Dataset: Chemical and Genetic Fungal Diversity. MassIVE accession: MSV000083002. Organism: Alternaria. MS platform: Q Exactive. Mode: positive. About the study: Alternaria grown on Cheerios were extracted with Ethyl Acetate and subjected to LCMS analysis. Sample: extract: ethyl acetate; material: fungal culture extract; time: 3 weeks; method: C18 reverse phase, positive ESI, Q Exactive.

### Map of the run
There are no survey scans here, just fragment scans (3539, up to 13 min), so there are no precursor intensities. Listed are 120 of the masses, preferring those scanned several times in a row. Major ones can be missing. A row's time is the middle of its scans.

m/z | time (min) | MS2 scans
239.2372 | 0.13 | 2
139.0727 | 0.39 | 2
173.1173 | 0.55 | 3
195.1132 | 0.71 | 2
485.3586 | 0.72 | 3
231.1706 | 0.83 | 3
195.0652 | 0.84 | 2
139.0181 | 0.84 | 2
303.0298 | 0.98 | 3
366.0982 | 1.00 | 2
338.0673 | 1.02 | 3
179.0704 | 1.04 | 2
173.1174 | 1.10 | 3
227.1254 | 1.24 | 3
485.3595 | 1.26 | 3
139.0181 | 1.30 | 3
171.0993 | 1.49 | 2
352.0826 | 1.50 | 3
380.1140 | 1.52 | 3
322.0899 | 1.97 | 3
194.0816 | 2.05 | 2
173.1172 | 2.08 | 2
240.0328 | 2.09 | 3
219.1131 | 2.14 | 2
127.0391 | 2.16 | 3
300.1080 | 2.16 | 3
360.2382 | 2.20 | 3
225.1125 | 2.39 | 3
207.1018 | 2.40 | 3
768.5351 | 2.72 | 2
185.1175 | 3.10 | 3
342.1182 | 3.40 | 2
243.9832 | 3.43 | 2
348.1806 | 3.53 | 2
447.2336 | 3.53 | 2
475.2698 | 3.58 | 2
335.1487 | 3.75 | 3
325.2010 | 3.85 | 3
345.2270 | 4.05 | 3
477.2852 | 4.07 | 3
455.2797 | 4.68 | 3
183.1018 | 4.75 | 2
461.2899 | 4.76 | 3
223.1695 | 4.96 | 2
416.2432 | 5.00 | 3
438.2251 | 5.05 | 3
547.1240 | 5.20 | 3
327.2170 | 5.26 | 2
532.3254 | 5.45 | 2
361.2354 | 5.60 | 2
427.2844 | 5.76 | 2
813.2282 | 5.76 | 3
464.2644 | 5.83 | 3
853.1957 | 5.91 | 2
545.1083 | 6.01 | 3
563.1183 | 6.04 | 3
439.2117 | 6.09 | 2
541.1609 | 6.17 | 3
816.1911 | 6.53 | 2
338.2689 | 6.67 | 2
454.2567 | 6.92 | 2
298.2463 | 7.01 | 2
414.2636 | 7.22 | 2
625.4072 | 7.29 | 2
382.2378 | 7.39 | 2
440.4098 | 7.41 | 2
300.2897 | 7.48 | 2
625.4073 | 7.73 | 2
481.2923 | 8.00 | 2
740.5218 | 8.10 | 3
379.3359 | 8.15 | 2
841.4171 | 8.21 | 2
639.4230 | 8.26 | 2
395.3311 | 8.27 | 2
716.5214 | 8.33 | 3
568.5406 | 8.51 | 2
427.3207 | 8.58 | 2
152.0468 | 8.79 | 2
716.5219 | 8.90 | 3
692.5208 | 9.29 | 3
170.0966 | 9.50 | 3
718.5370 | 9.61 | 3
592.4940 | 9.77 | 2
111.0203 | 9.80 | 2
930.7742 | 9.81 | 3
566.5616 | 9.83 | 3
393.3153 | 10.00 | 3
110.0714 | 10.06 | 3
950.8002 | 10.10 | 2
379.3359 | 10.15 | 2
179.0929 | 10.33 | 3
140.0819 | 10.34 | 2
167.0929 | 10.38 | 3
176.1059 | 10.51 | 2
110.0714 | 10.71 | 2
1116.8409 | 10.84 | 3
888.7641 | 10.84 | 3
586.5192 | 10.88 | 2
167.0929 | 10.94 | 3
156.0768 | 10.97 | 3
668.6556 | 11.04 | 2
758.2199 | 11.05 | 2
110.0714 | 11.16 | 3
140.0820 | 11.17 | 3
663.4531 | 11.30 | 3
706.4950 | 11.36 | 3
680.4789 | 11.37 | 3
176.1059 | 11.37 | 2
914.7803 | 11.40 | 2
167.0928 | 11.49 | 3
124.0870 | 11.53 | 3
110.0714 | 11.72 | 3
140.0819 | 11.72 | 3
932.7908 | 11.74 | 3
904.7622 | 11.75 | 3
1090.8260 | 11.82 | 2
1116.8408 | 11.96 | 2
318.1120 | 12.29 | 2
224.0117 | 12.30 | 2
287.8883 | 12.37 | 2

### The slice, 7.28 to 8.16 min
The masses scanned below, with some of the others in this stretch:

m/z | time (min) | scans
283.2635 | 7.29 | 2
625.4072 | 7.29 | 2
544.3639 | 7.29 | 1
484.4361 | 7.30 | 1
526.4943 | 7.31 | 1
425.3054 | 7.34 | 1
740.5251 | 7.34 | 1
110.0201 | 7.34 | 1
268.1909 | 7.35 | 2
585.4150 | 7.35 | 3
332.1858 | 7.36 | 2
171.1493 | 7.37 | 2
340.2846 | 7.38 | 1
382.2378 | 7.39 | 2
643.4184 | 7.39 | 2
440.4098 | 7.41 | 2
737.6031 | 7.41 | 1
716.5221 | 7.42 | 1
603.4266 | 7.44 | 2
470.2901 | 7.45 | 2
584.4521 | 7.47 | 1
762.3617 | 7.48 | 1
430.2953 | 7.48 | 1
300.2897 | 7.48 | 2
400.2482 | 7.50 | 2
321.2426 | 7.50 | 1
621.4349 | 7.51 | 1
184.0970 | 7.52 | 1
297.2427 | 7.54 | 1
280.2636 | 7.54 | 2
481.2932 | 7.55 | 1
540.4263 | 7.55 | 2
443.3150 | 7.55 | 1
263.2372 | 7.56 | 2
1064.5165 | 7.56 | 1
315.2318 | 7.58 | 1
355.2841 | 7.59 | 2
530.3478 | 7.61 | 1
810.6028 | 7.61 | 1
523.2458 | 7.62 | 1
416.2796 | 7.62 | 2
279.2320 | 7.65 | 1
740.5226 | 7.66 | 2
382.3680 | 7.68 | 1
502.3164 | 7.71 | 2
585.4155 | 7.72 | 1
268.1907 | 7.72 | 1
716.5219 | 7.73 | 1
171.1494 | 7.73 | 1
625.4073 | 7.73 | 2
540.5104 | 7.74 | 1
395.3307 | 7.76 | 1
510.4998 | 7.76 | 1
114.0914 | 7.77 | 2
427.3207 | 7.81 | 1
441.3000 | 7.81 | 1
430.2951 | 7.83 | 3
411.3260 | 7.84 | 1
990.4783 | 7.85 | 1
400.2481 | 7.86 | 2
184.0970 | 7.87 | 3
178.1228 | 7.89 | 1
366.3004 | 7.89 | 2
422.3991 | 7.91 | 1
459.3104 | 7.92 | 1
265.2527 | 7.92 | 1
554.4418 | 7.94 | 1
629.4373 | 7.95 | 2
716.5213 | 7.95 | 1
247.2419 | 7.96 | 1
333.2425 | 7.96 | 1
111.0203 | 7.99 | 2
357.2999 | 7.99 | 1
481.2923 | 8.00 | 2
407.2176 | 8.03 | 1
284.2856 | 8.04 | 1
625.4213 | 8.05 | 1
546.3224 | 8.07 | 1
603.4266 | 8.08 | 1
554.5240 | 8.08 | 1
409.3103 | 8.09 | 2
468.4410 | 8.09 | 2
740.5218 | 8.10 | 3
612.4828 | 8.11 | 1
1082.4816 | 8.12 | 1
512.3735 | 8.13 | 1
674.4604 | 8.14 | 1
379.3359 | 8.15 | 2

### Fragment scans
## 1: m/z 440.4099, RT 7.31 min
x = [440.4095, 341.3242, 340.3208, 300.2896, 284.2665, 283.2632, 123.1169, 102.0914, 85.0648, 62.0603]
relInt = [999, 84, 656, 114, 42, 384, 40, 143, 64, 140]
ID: C27H54NO3+; most likely C27H53NO3 as [M+H]+. No structure assigned. Class: Fatty Acyls.
Ranked candidates for C27H53NO3 [M+H]+:
CCCCCCCCCCCCCCCC(=O)OCCN1C(C)(C)CC(O)CC1(C)C (in silico) (0.20)
not listed (0.80)
Fragment ions:
62.0603 = C2H8NO+
85.0648 = C5H9O+
102.0914 = C5H12NO+
123.1169 = C9H15+
283.2632 = C18H35O2+
300.2896 = C18H38NO2+
340.3208 = C21H42NO2+
440.4095 = C27H54NO3+ (precursor)

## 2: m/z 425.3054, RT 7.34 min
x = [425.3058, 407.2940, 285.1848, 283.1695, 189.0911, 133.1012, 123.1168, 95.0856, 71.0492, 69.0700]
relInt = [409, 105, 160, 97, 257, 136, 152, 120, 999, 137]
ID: Ion formula C28H41O3+; adduct and structure open.
Fragment ions:
69.0700 = C5H9+
71.0492 = C4H7O+
95.0856 = C7H11+
123.1168 = C9H15+
133.1012 = C10H13+
189.0911 = C12H13O2+
283.1695 = C19H23O2+
285.1848 = C19H25O2+
407.2940 = C28H39O2+ loss of H2O
425.3058 = C28H41O3+ (precursor)

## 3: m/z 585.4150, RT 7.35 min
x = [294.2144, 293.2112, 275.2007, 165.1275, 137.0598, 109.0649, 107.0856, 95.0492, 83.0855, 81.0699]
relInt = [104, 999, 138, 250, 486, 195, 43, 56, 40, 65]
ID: Ion formula C36H57O6+; adduct and structure open.
Fragment ions:
81.0699 = C6H9+
95.0492 = C6H7O+
107.0856 = C8H11+
109.0649 = C7H9O+
137.0598 = C8H9O2+
165.1275 = C11H17O+
275.2007 = C18H27O2+
293.2112 = C18H29O3+

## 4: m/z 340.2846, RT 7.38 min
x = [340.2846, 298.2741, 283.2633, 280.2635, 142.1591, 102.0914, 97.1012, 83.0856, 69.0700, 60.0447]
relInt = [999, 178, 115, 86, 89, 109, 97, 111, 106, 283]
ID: Ion formula C20H38NO3+; adduct and structure open.
Fragment ions:
60.0447 = C2H6NO+
69.0700 = C5H9+
83.0856 = C6H11+
97.1012 = C7H13+
102.0914 = C5H12NO+
142.1591 = C9H20N+
280.2635 = C18H34NO+ loss of C2H4O2
283.2633 = C18H35O2+ loss of C2H3NO
298.2741 = C18H36NO2+ loss of C2H2O
340.2846 = C20H38NO3+ (precursor)

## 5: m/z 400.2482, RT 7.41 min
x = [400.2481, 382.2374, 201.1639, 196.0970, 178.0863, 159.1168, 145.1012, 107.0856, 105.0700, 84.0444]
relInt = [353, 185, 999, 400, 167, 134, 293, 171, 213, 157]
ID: C24H33NO4, [M+H]+: Altersetin or an isomer (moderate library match). CC=CC=CC1C=CC2CC(C)CCC2C1(C)C(O)=C1C(=O)C(C(C)O)N=C1O Could also be CC=CC=CC1C=CC2CC(C)CCC2C1(C)C(=O)c1c(O)[nH]c(C(C)O)c1O. Compound class: Organoheterocyclic compounds / Pyrrolines.
Fragment ions:
84.0444 = C4H6NO+
105.0700 = C8H9+
107.0856 = C8H11+
145.1012 = C11H13+
159.1168 = C12H15+
178.0863 = C10H12NO2+
196.0970 = C10H14NO3+
201.1639 = C15H21+
382.2374 = C24H32NO3+ loss of H2O
400.2481 = C24H34NO4+ (precursor)

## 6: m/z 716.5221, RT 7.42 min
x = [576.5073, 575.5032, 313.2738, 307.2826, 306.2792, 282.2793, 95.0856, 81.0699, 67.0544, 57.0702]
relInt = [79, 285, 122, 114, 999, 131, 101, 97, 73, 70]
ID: Lipid PE 34:2 (C39H74NO8P, [M+H]+); chains and positions are not fixed.
Fragment ions:
57.0702 = C4H9+
67.0544 = C5H7+
81.0699 = C6H9+
95.0856 = C7H11+
282.2793 = C18H36NO+
306.2792 = C20H36NO+
313.2738 = C19H37O3+
575.5032 = C37H67O4+

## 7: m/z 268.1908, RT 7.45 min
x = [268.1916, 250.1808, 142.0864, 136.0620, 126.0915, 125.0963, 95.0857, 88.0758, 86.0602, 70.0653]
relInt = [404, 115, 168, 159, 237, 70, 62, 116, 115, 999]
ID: Ion formula C15H26NO3+; adduct and structure open.
Ranked candidates for C15H25NO3 [M+H]+:
1-(2-hydroxypyrrolidin-1-yl)-2-methyldec-8-ene-1,3-dione, CC=CCCCCC(=O)C(C)C(=O)N1CCCC1O (0.08)
CC=CC(O)CCCC1OC2CCCN2C(=O)C1C (0.04)
not listed (0.88)
Fragment ions:
70.0653 = C4H8N+
86.0602 = C4H8NO+
88.0758 = C4H10NO+
95.0857 = C7H11+
125.0963 = C8H13O+
126.0915 = C7H12NO+
142.0864 = C7H12NO2+
250.1808 = C15H24NO2+ loss of H2O
268.1916 = C15H26NO3+ (precursor)

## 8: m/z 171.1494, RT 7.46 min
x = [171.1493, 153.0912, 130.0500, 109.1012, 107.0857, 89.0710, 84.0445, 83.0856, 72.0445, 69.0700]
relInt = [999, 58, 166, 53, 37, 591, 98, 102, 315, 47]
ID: C9H19N2O+; most likely C9H18N2O as [M+H]+. No structure assigned.
Ranked candidates for C9H18N2O [M+H]+:
3-Cyclohexyl-1,1-dimethylurea, CN(C)C(=O)NC1CCCCC1 (0.14)
not listed (0.86)
Fragment ions:
69.0700 = C5H9+
72.0445 = C3H6NO+ loss of C6H13N
83.0856 = C6H11+ loss of C3H8N2O
84.0445 = C4H6NO+ loss of C5H13N
89.0710 = C3H9N2O+ loss of C6H10
107.0857 = C8H11+
109.1012 = C8H13+ loss of CH6N2O
171.1493 = C9H19N2O+ (precursor)

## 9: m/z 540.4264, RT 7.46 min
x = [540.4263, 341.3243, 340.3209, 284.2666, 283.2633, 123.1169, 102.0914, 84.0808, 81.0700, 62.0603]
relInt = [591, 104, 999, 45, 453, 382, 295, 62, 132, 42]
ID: Ion formula C31H58NO6+; adduct and structure open. Class: Fatty Acyls.
Fragment ions:
62.0603 = C2H8NO+
81.0700 = C6H9+
84.0808 = C5H10N+
102.0914 = C5H12NO+
123.1169 = C9H15+
283.2633 = C18H35O2+
340.3209 = C21H42NO2+
540.4263 = C31H58NO6+ (precursor)

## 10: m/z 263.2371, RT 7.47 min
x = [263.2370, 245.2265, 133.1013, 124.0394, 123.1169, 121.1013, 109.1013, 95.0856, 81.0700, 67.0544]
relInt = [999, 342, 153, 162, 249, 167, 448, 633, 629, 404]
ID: Ion formula C18H31O+; adduct and structure open. Class: Fatty Acyls.
Fragment ions:
67.0544 = C5H7+
81.0700 = C6H9+
95.0856 = C7H11+
109.1013 = C8H13+
123.1169 = C9H15+
133.1013 = C10H13+
245.2265 = C18H29+ loss of H2O
263.2370 = C18H31O+ (precursor)

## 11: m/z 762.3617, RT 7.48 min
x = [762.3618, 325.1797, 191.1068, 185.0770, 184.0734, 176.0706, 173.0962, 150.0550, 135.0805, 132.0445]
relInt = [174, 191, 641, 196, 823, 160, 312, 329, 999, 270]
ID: Small ions: 135.0805 C9H11O+.

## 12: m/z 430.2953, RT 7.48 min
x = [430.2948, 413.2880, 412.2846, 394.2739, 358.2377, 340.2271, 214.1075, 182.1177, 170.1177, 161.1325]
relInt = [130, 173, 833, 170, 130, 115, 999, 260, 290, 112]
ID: [M+H]+ of C26H39NO4; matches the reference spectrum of CCC(C)c1c(O)c(C(=O)C2C3C(C)CC(C)CC3C=CC2C2(C)OC2C)c(O)n1C.
Fragment ions:
161.1325 = C12H17+
170.1177 = C9H16NO2+ from *c1c(O)c(C(C)CC)n(C)c1O
182.1177 = C10H16NO2+
214.1075 = C10H16NO4+
340.2271 = C22H30NO2+ loss of C4H10O2
358.2377 = C22H32NO3+ from *C1C=CC2CC(C)CC(C)C2C1C(=O)c1c(O)c(C(C)CC)n(C)c1O
394.2739 = C26H36NO2+ loss of 2 H2O
412.2846 = C26H38NO3+ loss of H2O
430.2948 = C26H40NO4+ (precursor)

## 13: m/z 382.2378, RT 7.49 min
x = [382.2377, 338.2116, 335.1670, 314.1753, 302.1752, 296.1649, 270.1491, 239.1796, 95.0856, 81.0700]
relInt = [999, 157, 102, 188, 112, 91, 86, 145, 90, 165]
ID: Ion formula C24H32NO3+; adduct and structure open.
Fragment ions:
81.0700 = C6H9+
95.0856 = C7H11+
239.1796 = C18H23+
270.1491 = C17H20NO2+
296.1649 = C19H22NO2+ loss of C5H10O
302.1752 = C18H24NO3+ loss of C6H8
314.1753 = C19H24NO3+ loss of C5H8
338.2116 = C22H28NO2+ loss of C2H4O
382.2377 = C24H32NO3+ (precursor)

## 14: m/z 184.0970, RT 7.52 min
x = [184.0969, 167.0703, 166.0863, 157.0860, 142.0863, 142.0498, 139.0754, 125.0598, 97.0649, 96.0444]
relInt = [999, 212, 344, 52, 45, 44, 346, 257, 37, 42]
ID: C9H14NO3+; most likely C9H13NO3 as [M+H]+. No structure assigned.
Ranked candidates for C9H13NO3 [M+H]+:
3-Aipta, CC(=O)C1=C(O)C(C(C)C)NC1=O (0.15)
not listed (0.85)
Fragment ions:
96.0444 = C5H6NO+ loss of C4H8O2
97.0649 = C6H9O+ loss of C3H5NO2
125.0598 = C7H9O2+ loss of C2H5NO
139.0754 = C8H11O2+ loss of CH3NO
142.0498 = C6H8NO3+ loss of C3H6
142.0863 = C7H12NO2+ loss of C2H2O
157.0860 = C8H13O3+ loss of HCN
166.0863 = C9H12NO2+ loss of H2O
167.0703 = C9H11O3+ loss of NH3
184.0969 = C9H14NO3+ (precursor)

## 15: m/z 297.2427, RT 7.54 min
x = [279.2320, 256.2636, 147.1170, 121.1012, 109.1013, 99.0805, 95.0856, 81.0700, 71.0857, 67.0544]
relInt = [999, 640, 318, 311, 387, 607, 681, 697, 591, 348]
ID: Ion formula C18H33O3+; adduct and structure open.
Fragment ions:
67.0544 = C5H7+
71.0857 = C5H11+
81.0700 = C6H9+
95.0856 = C7H11+
99.0805 = C6H11O+
109.1013 = C8H13+
147.1170 = C11H15+
279.2320 = C18H31O2+ loss of H2O

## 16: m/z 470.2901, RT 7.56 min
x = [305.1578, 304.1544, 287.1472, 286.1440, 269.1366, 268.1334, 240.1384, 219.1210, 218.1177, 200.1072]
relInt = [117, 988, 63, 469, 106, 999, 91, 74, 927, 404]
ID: Ion formula probably C28H40NO5+.
Fragment ions:
200.1072 = C13H14NO+
218.1177 = C13H16NO2+
240.1384 = C16H18NO+
268.1334 = C17H18NO2+
286.1440 = C17H20NO3+
304.1544 = C17H22NO4+

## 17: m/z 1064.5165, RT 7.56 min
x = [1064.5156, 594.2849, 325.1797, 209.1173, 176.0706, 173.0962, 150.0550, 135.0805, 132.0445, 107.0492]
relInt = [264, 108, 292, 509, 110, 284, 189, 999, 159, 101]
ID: Small ions: 135.0805 C9H11O+, 107.0492 C7H7O+.

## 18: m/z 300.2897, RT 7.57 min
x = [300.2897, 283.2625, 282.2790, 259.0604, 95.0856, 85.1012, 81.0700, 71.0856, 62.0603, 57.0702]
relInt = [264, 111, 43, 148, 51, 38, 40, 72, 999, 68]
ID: Level 2: Palmitoylethanolamide | C18H37NO2 | [M+H]+ | CCCCCCCCCCCCCCCC(=O)NCCO In shorthand, NAE 16:0. Branching and double-bond position are not determined by this spectrum. Class: Organic acids and derivatives > Carboximidic acids and derivatives.
Fragment ions:
57.0702 = C4H9+
62.0603 = C2H8NO+
71.0856 = C5H11+
81.0700 = C6H9+
85.1012 = C6H13+
95.0856 = C7H11+
282.2790 = C18H36NO+ loss of H2O
283.2625 = C18H35O2+ loss of NH3
300.2897 = C18H38NO2+ (precursor)

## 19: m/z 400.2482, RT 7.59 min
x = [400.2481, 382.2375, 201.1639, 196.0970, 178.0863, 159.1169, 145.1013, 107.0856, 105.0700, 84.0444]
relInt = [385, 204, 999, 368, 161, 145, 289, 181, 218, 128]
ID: Level 2: Altersetin | C24H33NO4 | [M+H]+ | CC=CC=CC1C=CC2CC(C)CCC2C1(C)C(O)=C1C(=O)C(C(C)O)N=C1O Alternative with the same formula: CC=CC=CC1C=CC2CC(C)CCC2C1(C)C(=O)c1c(O)[nH]c(C(C)O)c1O. Belongs to Organoheterocyclic compounds / Pyrrolines.
Fragment ions:
84.0444 = C4H6NO+
105.0700 = C8H9+
107.0856 = C8H11+
145.1013 = C11H13+
159.1169 = C12H15+
178.0863 = C10H12NO2+
196.0970 = C10H14NO3+
201.1639 = C15H21+
382.2375 = C24H32NO3+ loss of H2O
400.2481 = C24H34NO4+ (precursor)

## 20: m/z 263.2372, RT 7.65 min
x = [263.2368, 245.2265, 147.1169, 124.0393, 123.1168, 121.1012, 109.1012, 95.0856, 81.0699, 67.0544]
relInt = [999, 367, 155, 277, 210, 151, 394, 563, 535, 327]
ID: Ion formula C18H31O+; adduct and structure open. Class: Fatty Acyls.
Fragment ions:
67.0544 = C5H7+
81.0699 = C6H9+
95.0856 = C7H11+
109.1012 = C8H13+
123.1168 = C9H15+
147.1169 = C11H15+
245.2265 = C18H29+ loss of H2O
263.2368 = C18H31O+ (precursor)

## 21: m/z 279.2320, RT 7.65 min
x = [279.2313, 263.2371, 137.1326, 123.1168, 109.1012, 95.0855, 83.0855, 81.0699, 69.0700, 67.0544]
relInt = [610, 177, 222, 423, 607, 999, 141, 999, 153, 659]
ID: Ion formula C18H31O2+; adduct and structure open. Class: Fatty Acyls.
Fragment ions:
67.0544 = C5H7+
69.0700 = C5H9+
81.0699 = C6H9+
83.0855 = C6H11+
95.0855 = C7H11+
109.1012 = C8H13+
123.1168 = C9H15+
137.1326 = C10H17+
279.2313 = C18H31O2+ (precursor)

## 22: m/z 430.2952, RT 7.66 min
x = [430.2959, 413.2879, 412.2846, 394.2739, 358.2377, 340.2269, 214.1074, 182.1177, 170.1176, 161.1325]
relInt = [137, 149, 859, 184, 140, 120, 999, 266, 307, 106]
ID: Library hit: CCC(C)c1c(O)c(C(=O)C2C3C(C)CC(C)CC3C=CC2C2(C)OC2C)c(O)n1C; C26H39NO4; [M+H]+.
Fragment ions:
161.1325 = C12H17+
170.1176 = C9H16NO2+ from *c1c(O)c(C(C)CC)n(C)c1O
182.1177 = C10H16NO2+
214.1074 = C10H16NO4+
340.2269 = C22H30NO2+ loss of C4H10O2
358.2377 = C22H32NO3+ from *C1C=CC2CC(C)CC(C)C2C1C(=O)c1c(O)c(C(C)CC)n(C)c1O
394.2739 = C26H36NO2+ loss of 2 H2O
412.2846 = C26H38NO3+ loss of H2O
430.2959 = C26H40NO4+ (precursor)

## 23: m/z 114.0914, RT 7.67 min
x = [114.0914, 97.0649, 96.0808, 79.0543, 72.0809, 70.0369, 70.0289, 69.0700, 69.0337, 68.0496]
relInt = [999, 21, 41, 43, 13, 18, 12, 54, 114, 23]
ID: Ion formula C6H12NO+; adduct and structure open.
Fragment ions:
68.0496 = C4H6N+ loss of C2H6O
69.0337 = C4H5O+ loss of C2H7N
69.0700 = C5H9+ loss of CH3NO
70.0289 = C3H4NO+ loss of C3H8
72.0809 = C4H10N+ loss of C2H2O
79.0543 = C6H7+ loss of H2O + NH3
96.0808 = C6H10N+ loss of H2O
97.0649 = C6H9O+ loss of NH3
114.0914 = C6H12NO+ (precursor)

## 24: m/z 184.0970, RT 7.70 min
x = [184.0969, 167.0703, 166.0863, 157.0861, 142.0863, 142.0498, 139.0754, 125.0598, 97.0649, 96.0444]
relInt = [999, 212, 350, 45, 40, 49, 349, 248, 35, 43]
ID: C9H14NO3+; most likely C9H13NO3 as [M+H]+. No structure assigned.
Ranked candidates for C9H13NO3 [M+H]+:
3-Aipta, CC(=O)C1=C(O)C(C(C)C)NC1=O (0.15)
not listed (0.85)
Fragment ions:
96.0444 = C5H6NO+ loss of C4H8O2
97.0649 = C6H9O+ loss of C3H5NO2
125.0598 = C7H9O2+ loss of C2H5NO
139.0754 = C8H11O2+ loss of CH3NO
142.0498 = C6H8NO3+ loss of C3H6
142.0863 = C7H12NO2+ loss of C2H2O
157.0861 = C8H13O3+ loss of HCN
166.0863 = C9H12NO2+ loss of H2O
167.0703 = C9H11O3+ loss of NH3
184.0969 = C9H14NO3+ (precursor)

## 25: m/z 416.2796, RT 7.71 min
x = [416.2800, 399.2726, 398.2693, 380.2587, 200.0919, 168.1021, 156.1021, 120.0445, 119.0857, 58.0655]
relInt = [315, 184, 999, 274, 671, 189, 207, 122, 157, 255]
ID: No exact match. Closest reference: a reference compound, CCC(C)c1c(O)c(C(=O)C2C3C(C)CC(C)CC3C=CC2C2(C)OC2C)c(O)n1C ([M+H]+ 430.2952), shifted by -14.0157 (-CH2). Formula C25H37NO4, [M+H]+. The formula is firmer than the structure.
Fragment ions:
119.0857 = C9H11+
156.1021 = C8H14NO2+
168.1021 = C9H14NO2+
200.0919 = C9H14NO4+
380.2587 = C25H34NO2+ loss of 2 H2O
398.2693 = C25H36NO3+ loss of H2O
416.2800 = C25H38NO4+ (precursor)

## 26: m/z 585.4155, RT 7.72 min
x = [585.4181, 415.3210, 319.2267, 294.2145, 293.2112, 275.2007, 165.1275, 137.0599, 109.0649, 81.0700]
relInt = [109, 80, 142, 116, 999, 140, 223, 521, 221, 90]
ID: Ion formula C36H57O6+; adduct and structure open.
Fragment ions:
81.0700 = C6H9+
109.0649 = C7H9O+
137.0599 = C8H9O2+
165.1275 = C11H17O+
275.2007 = C18H27O2+
293.2112 = C18H29O3+
319.2267 = C20H31O3+
415.3210 = C27H43O3+
585.4181 = C36H57O6+ (precursor)

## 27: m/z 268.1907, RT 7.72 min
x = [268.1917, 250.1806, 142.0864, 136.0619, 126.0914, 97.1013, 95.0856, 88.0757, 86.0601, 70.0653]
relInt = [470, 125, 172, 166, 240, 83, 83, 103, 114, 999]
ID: Ion formula C15H26NO3+; adduct and structure open.
Fragment ions:
70.0653 = C4H8N+
86.0601 = C4H8NO+
88.0757 = C4H10NO+
95.0856 = C7H11+
97.1013 = C7H13+
126.0914 = C7H12NO+
142.0864 = C7H12NO2+
250.1806 = C15H24NO2+ loss of H2O
268.1917 = C15H26NO3+ (precursor)

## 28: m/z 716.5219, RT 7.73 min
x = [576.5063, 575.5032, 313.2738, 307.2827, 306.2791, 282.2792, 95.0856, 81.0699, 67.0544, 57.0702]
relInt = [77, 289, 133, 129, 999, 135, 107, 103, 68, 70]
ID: Lipid PE 34:2 (C39H74NO8P, [M+H]+); chains and positions are not fixed.
Fragment ions:
57.0702 = C4H9+
67.0544 = C5H7+
81.0699 = C6H9+
95.0856 = C7H11+
282.2792 = C18H36NO+
306.2791 = C20H36NO+
313.2738 = C19H37O3+
575.5032 = C37H67O4+

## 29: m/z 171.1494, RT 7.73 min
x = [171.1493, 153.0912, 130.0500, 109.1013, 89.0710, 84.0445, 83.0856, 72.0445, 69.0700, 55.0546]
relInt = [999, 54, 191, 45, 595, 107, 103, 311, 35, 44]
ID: C9H19N2O+; most likely C9H18N2O as [M+H]+. No structure assigned.
Ranked candidates for C9H18N2O [M+H]+:
3-Cyclohexyl-1,1-dimethylurea, CN(C)C(=O)NC1CCCCC1 (0.14)
not listed (0.86)
Fragment ions:
55.0546 = C4H7+
69.0700 = C5H9+
72.0445 = C3H6NO+ loss of C6H13N
83.0856 = C6H11+ loss of C3H8N2O
84.0445 = C4H6NO+ loss of C5H13N
89.0710 = C3H9N2O+ loss of C6H10
109.1013 = C8H13+ loss of CH6N2O
171.1493 = C9H19N2O+ (precursor)

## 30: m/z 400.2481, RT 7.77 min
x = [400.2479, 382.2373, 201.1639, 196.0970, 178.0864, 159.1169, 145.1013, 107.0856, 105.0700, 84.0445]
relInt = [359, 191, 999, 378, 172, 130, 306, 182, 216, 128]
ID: Level 2: Altersetin | C24H33NO4 | [M+H]+ | CC=CC=CC1C=CC2CC(C)CCC2C1(C)C(O)=C1C(=O)C(C(C)O)N=C1O The isomer CC=CC=CC1C=CC2CC(C)CCC2C1(C)C(=O)c1c(O)[nH]c(C(C)O)c1O fits about as well. Class: Pyrrolines.
Fragment ions:
84.0445 = C4H6NO+
105.0700 = C8H9+
107.0856 = C8H11+
145.1013 = C11H13+
159.1169 = C12H15+
178.0864 = C10H12NO2+
196.0970 = C10H14NO3+
201.1639 = C15H21+
382.2373 = C24H32NO3+ loss of H2O
400.2479 = C24H34NO4+ (precursor)

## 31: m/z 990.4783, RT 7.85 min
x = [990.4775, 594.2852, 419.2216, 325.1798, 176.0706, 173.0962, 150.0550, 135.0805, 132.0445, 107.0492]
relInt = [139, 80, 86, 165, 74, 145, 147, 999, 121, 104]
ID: Small ions: 135.0805 C9H11O+, 107.0492 C7H7O+.

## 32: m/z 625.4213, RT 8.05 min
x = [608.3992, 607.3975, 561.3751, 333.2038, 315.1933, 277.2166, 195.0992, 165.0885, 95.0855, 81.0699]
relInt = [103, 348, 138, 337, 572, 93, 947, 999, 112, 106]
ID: Small ions: 95.0855 C7H11+, 81.0699 C6H9+.

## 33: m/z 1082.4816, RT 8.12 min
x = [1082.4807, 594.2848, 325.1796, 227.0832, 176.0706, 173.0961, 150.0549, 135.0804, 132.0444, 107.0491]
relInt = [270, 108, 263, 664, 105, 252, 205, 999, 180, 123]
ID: Small ions: 135.0804 C9H11O+, 107.0491 C7H7O+.

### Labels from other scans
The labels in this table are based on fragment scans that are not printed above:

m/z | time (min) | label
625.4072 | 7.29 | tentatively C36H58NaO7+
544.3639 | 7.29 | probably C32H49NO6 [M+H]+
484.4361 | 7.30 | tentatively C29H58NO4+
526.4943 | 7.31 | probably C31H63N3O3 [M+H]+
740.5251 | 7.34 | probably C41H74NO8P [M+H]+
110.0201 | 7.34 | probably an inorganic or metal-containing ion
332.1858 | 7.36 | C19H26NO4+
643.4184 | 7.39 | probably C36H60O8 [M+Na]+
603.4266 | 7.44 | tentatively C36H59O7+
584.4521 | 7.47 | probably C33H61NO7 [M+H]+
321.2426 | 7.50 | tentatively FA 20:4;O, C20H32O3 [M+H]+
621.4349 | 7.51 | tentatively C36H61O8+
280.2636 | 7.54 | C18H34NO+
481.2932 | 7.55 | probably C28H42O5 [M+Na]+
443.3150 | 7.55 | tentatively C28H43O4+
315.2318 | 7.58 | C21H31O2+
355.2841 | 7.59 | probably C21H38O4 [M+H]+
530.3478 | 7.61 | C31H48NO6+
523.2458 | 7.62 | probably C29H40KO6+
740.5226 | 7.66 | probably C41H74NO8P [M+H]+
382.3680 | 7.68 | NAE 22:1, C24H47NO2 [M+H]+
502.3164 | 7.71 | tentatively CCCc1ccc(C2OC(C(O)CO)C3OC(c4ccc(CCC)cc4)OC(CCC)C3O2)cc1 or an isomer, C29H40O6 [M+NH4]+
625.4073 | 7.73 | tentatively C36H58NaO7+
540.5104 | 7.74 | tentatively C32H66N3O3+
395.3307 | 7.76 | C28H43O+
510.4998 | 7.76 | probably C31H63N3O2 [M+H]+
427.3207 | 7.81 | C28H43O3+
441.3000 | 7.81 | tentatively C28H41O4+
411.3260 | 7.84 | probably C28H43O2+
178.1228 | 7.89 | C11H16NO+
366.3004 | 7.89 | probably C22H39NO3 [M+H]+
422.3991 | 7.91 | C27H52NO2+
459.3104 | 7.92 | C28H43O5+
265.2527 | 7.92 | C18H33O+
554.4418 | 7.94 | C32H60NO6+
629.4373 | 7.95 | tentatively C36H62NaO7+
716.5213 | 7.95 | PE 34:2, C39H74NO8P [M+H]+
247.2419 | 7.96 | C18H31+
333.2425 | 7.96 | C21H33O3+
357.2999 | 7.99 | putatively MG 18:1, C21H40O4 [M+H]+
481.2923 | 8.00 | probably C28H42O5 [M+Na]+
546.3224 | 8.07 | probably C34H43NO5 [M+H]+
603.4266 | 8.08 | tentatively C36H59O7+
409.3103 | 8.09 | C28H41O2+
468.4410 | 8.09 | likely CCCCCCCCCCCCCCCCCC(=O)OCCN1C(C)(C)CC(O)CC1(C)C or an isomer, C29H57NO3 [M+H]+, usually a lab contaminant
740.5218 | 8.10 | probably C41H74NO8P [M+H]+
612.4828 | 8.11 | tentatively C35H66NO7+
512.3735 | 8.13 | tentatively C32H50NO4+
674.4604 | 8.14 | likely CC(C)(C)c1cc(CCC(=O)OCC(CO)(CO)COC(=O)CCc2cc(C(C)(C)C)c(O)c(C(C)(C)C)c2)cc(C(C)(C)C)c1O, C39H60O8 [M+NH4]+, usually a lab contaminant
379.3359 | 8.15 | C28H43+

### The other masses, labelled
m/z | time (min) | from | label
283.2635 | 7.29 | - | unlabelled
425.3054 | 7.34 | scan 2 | C28H41O3+
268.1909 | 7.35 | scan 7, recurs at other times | C15H26NO3+ (perhaps background, or a peak's tail)
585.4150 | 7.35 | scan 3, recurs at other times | C36H57O6+ (perhaps background, or a peak's tail)
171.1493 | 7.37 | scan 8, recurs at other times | probably C9H18N2O [M+H]+ (perhaps background, or a peak's tail)
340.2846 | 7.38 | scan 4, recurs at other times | C20H38NO3+ (perhaps background, or a peak's tail)
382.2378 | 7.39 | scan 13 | C24H32NO3+
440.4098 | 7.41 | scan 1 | probably C27H53NO3 [M+H]+
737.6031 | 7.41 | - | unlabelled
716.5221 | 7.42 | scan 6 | PE 34:2, C39H74NO8P [M+H]+
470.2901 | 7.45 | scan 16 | tentatively C28H40NO5+
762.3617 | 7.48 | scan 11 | unlabelled
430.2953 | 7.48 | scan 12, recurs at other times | putatively CCC(C)c1c(O)c(C(=O)C2C3C(C)CC(C)CC3C=CC2C2(C)OC2C)c(O)n1C, C26H39NO4 [M+H]+ (perhaps background, or a peak's tail)
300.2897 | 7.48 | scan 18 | putatively Palmitoylethanolamide or an isomer, C18H37NO2 [M+H]+
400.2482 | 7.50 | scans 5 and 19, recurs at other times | putatively Altersetin or an isomer, C24H33NO4 [M+H]+ (perhaps background, or a peak's tail)
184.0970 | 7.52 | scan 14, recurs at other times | probably C9H13NO3 [M+H]+ (perhaps background, or a peak's tail)
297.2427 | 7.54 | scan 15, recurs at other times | C18H33O3+ (perhaps background, or a peak's tail)
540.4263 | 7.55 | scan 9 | C31H58NO6+
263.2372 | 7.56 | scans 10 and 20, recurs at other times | C18H31O+ (perhaps background, or a peak's tail)
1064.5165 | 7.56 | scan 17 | unlabelled
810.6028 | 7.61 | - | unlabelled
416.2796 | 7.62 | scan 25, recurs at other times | probably C25H37NO4 [M+H]+ (perhaps background, or a peak's tail)
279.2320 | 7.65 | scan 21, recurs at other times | C18H31O2+ (perhaps background, or a peak's tail)
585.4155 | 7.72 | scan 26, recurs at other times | C36H57O6+ (perhaps background, or a peak's tail)
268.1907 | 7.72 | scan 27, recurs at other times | C15H26NO3+ (perhaps background, or a peak's tail)
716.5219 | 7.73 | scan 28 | PE 34:2, C39H74NO8P [M+H]+
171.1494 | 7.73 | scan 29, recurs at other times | probably C9H18N2O [M+H]+ (perhaps background, or a peak's tail)
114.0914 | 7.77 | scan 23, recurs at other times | C6H12NO+ (perhaps background, or a peak's tail)
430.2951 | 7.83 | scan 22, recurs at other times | putatively CCC(C)c1c(O)c(C(=O)C2C3C(C)CC(C)CC3C=CC2C2(C)OC2C)c(O)n1C, C26H39NO4 [M+H]+ (perhaps background, or a peak's tail)
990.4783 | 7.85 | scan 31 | unlabelled
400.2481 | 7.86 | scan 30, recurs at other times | putatively Altersetin or an isomer, C24H33NO4 [M+H]+ (perhaps background, or a peak's tail)
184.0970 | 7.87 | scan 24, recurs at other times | probably C9H13NO3 [M+H]+ (perhaps background, or a peak's tail)
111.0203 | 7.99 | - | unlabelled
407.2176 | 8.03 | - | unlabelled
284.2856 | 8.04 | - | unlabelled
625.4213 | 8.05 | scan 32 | unlabelled
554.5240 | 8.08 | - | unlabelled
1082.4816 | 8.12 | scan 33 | unlabelled